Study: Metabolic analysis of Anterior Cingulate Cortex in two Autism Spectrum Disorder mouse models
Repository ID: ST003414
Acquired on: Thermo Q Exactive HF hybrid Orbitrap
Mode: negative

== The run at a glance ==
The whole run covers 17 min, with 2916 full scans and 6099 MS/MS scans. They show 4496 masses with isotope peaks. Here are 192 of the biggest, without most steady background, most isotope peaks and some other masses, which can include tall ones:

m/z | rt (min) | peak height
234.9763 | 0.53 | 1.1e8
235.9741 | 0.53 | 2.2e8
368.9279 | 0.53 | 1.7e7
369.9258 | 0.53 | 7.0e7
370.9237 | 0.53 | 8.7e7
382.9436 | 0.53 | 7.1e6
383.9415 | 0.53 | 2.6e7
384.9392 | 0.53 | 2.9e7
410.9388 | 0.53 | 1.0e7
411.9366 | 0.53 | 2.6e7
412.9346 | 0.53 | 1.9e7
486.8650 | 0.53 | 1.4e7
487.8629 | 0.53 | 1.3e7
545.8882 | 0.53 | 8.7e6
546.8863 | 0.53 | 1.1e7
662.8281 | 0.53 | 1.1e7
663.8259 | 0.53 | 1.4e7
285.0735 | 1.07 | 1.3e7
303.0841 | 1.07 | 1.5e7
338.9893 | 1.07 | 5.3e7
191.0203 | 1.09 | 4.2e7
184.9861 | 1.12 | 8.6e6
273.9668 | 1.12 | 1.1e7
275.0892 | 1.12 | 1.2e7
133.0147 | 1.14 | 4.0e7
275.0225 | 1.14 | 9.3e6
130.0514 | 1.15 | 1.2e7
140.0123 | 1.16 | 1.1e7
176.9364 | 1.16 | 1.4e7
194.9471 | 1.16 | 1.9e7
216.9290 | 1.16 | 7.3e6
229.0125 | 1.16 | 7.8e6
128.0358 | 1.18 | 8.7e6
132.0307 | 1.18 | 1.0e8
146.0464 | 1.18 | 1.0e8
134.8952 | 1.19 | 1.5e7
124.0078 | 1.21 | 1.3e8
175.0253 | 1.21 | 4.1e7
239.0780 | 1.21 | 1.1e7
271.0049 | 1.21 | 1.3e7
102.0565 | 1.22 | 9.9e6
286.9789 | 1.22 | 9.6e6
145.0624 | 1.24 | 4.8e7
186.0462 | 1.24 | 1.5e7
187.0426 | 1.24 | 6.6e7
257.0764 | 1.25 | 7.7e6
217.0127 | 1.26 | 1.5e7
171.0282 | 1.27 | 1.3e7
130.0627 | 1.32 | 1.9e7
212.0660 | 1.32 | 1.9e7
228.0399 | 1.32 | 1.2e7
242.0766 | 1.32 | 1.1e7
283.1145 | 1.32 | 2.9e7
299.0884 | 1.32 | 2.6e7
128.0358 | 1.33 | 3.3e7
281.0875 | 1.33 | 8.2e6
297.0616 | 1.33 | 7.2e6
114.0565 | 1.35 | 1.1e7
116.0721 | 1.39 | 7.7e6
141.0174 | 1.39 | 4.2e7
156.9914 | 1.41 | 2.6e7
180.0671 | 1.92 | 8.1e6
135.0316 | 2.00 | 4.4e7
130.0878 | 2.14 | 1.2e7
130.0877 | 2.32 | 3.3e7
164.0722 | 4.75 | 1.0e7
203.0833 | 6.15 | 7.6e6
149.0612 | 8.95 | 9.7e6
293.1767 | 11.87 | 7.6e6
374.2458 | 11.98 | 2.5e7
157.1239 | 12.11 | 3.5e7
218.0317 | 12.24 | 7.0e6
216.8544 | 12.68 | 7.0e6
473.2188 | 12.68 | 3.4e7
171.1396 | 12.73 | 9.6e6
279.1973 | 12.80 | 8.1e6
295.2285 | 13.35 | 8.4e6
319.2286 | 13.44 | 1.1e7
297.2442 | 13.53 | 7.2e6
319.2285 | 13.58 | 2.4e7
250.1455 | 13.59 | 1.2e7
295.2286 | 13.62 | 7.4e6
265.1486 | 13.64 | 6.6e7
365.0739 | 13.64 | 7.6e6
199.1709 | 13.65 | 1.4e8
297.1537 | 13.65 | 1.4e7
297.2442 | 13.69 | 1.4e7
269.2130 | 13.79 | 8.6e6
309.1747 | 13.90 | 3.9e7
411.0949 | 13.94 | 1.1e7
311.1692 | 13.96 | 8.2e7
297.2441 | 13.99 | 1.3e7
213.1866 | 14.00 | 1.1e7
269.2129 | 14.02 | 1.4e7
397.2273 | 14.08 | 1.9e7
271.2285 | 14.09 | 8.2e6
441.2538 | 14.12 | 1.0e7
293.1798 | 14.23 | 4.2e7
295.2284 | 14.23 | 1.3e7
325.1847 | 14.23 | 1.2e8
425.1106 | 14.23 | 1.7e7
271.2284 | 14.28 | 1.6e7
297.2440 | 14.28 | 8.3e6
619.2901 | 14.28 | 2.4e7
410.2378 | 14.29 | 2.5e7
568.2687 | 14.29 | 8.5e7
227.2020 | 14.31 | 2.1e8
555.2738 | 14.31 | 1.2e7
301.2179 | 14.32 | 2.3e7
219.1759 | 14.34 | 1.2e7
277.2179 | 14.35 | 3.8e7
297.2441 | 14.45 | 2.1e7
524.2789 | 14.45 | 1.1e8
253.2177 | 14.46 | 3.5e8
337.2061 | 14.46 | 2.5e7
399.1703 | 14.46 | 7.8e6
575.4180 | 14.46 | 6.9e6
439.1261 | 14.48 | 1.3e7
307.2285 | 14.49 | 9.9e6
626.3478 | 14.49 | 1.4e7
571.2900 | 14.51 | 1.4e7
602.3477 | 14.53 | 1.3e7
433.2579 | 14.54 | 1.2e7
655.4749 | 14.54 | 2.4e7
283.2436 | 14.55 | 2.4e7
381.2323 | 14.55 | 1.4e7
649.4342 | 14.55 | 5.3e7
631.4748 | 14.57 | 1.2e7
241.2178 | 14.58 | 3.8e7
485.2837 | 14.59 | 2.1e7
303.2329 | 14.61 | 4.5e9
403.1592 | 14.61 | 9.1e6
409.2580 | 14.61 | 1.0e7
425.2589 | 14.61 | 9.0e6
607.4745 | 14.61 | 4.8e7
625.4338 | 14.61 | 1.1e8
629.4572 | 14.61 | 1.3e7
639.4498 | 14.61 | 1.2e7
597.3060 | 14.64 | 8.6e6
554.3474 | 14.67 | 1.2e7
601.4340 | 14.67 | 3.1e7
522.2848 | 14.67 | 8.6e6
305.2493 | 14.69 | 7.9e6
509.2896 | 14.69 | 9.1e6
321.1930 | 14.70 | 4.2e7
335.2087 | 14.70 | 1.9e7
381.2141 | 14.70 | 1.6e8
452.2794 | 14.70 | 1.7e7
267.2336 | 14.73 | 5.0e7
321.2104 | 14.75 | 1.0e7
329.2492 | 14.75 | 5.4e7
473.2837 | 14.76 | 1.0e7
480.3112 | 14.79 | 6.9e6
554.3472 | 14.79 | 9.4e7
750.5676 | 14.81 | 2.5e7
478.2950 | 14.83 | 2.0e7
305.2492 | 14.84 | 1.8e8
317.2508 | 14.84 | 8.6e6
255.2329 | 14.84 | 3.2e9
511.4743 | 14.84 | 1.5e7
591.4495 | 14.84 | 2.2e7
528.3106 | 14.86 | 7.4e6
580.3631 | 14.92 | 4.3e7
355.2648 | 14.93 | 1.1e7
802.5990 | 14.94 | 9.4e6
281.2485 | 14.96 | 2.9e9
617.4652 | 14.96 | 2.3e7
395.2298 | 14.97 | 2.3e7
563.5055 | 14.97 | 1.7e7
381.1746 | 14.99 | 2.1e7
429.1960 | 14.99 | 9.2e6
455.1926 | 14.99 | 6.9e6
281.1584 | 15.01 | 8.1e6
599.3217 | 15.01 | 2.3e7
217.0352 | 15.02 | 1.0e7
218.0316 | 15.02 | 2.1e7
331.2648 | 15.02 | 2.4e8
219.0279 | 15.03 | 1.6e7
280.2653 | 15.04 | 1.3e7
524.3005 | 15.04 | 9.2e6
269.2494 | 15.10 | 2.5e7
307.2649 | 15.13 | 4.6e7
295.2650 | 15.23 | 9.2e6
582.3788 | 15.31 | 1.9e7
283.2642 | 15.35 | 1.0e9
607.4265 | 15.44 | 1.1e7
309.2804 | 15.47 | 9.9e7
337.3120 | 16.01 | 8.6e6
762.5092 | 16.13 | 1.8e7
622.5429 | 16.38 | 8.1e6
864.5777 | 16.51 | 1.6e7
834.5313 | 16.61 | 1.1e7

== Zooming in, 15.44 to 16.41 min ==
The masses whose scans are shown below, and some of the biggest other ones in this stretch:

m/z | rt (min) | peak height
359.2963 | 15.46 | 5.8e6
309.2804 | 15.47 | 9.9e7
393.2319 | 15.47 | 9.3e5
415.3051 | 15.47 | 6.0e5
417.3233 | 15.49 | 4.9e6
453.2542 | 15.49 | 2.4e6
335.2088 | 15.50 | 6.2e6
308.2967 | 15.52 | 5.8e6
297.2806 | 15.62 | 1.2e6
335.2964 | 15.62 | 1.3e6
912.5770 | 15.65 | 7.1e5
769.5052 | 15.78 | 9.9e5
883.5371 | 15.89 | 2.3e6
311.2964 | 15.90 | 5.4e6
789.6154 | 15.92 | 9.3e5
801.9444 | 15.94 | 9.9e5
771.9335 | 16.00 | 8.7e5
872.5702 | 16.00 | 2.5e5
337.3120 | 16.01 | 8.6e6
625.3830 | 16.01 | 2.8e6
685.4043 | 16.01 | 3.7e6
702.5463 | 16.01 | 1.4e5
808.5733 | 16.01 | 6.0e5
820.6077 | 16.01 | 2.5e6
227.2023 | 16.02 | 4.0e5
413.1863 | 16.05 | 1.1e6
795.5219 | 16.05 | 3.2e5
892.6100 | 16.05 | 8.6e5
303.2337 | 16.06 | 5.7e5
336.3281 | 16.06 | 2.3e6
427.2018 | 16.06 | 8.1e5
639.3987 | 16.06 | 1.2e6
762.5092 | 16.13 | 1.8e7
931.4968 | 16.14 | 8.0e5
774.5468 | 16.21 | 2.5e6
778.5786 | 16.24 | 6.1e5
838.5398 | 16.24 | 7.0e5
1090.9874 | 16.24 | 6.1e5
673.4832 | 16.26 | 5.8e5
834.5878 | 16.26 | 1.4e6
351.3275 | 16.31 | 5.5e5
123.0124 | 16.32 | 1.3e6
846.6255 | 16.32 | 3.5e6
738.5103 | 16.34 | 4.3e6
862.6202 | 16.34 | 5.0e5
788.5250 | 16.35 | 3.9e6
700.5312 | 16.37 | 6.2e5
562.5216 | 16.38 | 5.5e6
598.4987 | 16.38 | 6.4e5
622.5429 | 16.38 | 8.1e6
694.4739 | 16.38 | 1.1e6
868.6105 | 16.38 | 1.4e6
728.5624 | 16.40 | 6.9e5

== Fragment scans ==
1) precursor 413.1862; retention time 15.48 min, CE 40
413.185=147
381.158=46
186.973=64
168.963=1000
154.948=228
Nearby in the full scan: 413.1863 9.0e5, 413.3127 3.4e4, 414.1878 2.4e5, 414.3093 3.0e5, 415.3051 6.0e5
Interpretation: Ranked ion formulas (unconfirmed): C17H33O9S-, score 0.37.

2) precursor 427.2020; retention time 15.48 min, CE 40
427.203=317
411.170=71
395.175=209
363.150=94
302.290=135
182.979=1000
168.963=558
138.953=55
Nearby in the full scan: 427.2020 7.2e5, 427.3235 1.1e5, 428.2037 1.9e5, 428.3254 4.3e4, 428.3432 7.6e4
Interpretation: Neutral losses: CH4O to 395.175. Ranked ion formulas (unconfirmed): C18H35O9S-, score 0.31.

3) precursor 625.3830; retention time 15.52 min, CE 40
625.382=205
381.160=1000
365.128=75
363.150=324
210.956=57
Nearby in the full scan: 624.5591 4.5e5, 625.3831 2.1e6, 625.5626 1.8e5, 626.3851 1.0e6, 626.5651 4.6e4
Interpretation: Ranked ion formulas (unconfirmed): C31H61O8S2-, score 0.21.

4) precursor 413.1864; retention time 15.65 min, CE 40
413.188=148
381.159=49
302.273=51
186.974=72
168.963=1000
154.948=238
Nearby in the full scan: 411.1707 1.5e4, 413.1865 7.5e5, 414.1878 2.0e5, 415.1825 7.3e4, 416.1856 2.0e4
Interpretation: Ranked ion formulas (unconfirmed): C17H33O9S-, score 0.32.

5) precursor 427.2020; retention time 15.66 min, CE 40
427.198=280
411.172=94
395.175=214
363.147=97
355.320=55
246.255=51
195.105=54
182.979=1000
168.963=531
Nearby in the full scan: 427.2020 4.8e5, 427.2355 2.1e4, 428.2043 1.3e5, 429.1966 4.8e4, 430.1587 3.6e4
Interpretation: Neutral losses: CH4O to 395.175. Ranked ion formulas (unconfirmed): C18H35O9S-, score 0.24.

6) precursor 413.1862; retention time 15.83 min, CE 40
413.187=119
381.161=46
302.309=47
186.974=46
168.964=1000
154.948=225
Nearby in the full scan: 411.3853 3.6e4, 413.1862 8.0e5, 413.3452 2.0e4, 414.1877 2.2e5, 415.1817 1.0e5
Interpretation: Ranked ion formulas (unconfirmed): C17H33O9S-, score 0.11.

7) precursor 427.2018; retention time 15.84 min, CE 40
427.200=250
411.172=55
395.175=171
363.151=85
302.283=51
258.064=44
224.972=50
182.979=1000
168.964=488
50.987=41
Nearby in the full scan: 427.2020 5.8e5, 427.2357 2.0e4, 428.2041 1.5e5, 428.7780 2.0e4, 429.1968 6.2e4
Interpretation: Neutral losses: CH4O to 395.175. Ranked ion formulas (unconfirmed): C18H35O9S-, score 0.27.

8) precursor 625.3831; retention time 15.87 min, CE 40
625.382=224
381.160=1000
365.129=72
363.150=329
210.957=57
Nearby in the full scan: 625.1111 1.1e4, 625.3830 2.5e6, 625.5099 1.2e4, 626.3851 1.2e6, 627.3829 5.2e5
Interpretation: Ranked ion formulas (unconfirmed): C31H61O8S2-, score 0.13.

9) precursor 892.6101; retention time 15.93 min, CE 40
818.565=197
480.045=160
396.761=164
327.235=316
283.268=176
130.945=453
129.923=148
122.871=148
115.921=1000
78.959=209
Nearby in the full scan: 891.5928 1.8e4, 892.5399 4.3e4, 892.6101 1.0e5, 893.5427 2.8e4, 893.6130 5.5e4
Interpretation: Ion formula probably C50H87NO10P-. Some main peaks are unassigned, so the spectrum may be mixed.

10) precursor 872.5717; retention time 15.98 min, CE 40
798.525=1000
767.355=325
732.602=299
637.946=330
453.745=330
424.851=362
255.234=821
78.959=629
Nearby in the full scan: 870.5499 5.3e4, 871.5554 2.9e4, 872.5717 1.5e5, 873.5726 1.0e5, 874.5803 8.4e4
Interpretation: Ion formula probably C46H83NO12P-. This scan alone may not settle the call.

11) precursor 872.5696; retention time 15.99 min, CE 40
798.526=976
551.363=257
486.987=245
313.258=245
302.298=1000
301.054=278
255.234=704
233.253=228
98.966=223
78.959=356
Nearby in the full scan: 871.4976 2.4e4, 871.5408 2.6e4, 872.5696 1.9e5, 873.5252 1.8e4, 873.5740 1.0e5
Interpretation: Ion formula probably C46H83NO12P-. This scan alone may not settle the call.

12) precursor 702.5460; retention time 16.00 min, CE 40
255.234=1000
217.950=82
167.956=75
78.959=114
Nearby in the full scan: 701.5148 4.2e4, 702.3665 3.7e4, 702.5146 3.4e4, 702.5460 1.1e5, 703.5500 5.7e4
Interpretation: Likely the lipid PE O-34:1 (C39H78NO7P, [M-H]-). Confidence 0.81.
Assigned peaks: m/z 78.959 O3P-; m/z 255.234 C16H31O2-

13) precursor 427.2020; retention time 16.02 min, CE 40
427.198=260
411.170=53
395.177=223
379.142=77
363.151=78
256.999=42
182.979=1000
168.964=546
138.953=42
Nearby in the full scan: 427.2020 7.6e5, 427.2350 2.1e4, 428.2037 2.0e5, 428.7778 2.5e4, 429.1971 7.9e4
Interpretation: Neutral losses: CH4O to 395.177. Ranked ion formulas (unconfirmed): C18H35O9S-, score 0.29.

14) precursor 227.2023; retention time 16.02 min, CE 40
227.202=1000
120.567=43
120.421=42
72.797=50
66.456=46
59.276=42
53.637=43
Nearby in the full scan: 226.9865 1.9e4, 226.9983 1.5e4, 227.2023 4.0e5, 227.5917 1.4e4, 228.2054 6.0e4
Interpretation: Ion formula probably C14H27O2-. This scan alone may not settle the call.

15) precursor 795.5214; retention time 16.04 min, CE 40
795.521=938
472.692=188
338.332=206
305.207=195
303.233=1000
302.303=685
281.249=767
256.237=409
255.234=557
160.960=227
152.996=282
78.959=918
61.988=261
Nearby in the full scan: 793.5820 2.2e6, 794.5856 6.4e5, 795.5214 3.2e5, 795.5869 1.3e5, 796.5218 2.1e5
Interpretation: phosphatidylglycerol (or its isomer BMP); PG 18:1_20:4; C44H77O10P; [M-H]-. Double-bond positions are not determined.
Assigned peaks: m/z 78.959 O3P-; m/z 152.996 C3H6O5P-; m/z 255.234 C16H31O2-; m/z 281.249 C18H33O2-; m/z 795.521 C44H76O10P- (precursor)

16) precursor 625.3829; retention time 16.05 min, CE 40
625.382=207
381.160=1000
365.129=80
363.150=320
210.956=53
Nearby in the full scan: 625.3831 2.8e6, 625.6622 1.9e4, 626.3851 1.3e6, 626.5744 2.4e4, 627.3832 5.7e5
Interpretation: Ranked ion formulas (unconfirmed): C31H61O8S2-, score 0.87. Top candidate: [M-H]- of C31H62O8S2. If C31H61O8S2-: fragment formulas: 381.160 C16H29O8S-, 365.129 C15H25O8S-, 363.150 C16H27O7S-, 210.956 C4H3O8S-.

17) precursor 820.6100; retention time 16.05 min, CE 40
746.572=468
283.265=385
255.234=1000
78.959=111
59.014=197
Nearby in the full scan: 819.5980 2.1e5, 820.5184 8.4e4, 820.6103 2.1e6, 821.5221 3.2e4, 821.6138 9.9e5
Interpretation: Level 3: PC 16:0_18:0 | C42H84NO8P | [M+CH3COO]-.
Assigned peaks: m/z 59.014 C2H3O2-; m/z 78.959 O3P-; m/z 255.234 C16H31O2-; m/z 283.265 C18H35O2-; m/z 746.572 C41H81NO8P-

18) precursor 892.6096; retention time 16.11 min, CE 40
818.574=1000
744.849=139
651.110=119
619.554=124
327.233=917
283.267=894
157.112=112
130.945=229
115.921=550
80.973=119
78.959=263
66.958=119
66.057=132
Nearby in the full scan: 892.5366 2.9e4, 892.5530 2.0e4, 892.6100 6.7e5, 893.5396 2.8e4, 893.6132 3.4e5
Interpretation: [M+CH3COO]- of PC 18:0_22:6, C48H84NO8P (rule-based lipid annotation).
Assigned peaks: m/z 78.959 O3P-; m/z 327.233 C22H31O2-; m/z 619.554 C36H75O7-; m/z 818.574 C47H81NO8P-

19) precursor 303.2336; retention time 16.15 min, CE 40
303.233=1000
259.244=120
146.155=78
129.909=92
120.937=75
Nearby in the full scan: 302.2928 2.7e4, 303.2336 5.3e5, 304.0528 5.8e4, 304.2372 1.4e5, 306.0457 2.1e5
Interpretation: Composition C20H31O2-; not identified further. Possibly formed in the source.

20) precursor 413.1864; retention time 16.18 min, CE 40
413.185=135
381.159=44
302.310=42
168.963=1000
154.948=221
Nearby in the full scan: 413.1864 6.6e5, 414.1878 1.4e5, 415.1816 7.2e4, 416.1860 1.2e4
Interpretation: Ranked ion formulas (unconfirmed): C17H33O9S-, score 0.26.

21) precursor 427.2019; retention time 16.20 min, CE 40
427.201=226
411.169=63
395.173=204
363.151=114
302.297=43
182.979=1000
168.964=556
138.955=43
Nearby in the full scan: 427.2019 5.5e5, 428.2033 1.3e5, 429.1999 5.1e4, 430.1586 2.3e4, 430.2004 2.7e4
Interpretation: Ranked ion formulas (unconfirmed): C18H35O9S-, score 0.20.

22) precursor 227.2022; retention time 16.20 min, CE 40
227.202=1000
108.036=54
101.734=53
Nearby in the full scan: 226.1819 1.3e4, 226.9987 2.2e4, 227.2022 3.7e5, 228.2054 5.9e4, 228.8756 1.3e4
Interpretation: Ion formula probably C14H27O2-. This scan alone may not settle the call.

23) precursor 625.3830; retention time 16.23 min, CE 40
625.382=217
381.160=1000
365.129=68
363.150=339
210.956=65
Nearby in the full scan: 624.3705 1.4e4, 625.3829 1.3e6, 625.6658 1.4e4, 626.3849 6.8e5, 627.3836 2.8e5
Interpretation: Ranked ion formulas (unconfirmed): C31H61O8S2-, score 0.83. Top candidate: [M-H]- of C31H62O8S2. If C31H61O8S2-: fragment formulas: 381.160 C16H29O8S-, 365.129 C15H25O8S-, 363.150 C16H27O7S-, 210.956 C4H3O8S-.

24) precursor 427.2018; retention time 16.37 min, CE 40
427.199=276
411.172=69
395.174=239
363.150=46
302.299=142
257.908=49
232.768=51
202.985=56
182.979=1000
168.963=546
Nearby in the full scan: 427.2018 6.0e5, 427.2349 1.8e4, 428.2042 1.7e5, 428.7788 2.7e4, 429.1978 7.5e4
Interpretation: Ranked ion formulas (unconfirmed): C18H35O9S-, score 0.15.

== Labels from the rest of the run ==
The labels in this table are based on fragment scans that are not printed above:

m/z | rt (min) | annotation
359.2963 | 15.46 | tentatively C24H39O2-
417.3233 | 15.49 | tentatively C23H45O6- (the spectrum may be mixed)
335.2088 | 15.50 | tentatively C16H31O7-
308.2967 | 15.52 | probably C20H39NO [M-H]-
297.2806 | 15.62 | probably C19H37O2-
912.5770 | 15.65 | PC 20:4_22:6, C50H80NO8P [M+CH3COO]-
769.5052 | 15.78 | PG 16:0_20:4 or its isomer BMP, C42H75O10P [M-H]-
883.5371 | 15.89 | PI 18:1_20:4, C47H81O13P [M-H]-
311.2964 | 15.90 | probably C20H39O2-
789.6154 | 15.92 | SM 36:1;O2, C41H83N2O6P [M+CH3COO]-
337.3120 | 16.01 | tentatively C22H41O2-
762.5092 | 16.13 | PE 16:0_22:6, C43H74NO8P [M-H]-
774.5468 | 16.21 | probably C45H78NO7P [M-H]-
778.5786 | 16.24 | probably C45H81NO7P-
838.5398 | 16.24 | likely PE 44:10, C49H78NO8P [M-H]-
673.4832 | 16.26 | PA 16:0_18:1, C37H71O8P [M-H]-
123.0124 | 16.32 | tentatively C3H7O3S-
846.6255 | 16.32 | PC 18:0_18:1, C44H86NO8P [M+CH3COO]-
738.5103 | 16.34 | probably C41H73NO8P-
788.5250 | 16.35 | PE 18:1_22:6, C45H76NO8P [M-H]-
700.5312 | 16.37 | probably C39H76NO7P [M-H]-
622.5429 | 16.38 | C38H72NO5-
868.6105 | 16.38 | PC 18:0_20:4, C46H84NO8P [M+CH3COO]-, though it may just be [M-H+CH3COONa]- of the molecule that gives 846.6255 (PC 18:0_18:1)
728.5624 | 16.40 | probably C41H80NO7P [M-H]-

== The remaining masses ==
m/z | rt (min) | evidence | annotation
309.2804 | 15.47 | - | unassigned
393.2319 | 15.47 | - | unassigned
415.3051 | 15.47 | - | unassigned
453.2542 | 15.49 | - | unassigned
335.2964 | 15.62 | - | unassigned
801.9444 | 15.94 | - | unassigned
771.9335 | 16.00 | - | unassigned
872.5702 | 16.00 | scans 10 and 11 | tentatively C46H83NO12P-
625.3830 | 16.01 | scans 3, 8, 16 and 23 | unassigned
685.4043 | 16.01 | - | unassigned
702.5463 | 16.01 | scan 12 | likely PE O-34:1, C39H78NO7P [M-H]-
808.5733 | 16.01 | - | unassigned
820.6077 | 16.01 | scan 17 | PC 16:0_18:0, C42H84NO8P [M+CH3COO]-
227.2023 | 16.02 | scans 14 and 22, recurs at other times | tentatively C14H27O2- (perhaps background, or a peak's tail)
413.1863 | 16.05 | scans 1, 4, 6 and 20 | unassigned
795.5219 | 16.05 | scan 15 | PG 18:1_20:4 or its isomer BMP, C44H77O10P [M-H]-
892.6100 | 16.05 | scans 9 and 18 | PC 18:0_22:6, C48H84NO8P [M+CH3COO]-
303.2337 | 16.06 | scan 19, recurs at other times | probably C20H31O2- (perhaps background, or a peak's tail)
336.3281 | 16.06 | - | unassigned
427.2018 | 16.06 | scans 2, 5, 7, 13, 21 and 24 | unassigned
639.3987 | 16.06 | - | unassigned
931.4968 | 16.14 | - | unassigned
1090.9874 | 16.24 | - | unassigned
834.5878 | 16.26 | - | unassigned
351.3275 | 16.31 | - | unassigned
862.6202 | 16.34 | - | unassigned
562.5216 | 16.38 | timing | probably [M-H]- of the molecule that gives 622.5429 (C36H69NO3)
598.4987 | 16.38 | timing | probably [M+Cl]- of the molecule that gives 622.5429 (C36H69NO3)
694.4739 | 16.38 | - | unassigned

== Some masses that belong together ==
- At 16.38 min, 3 masses probably come from one molecule, C36H69NO3: 622.5429 [M+CH3COO]-, 562.5216 [M-H]- and 598.4987 [M+Cl]-.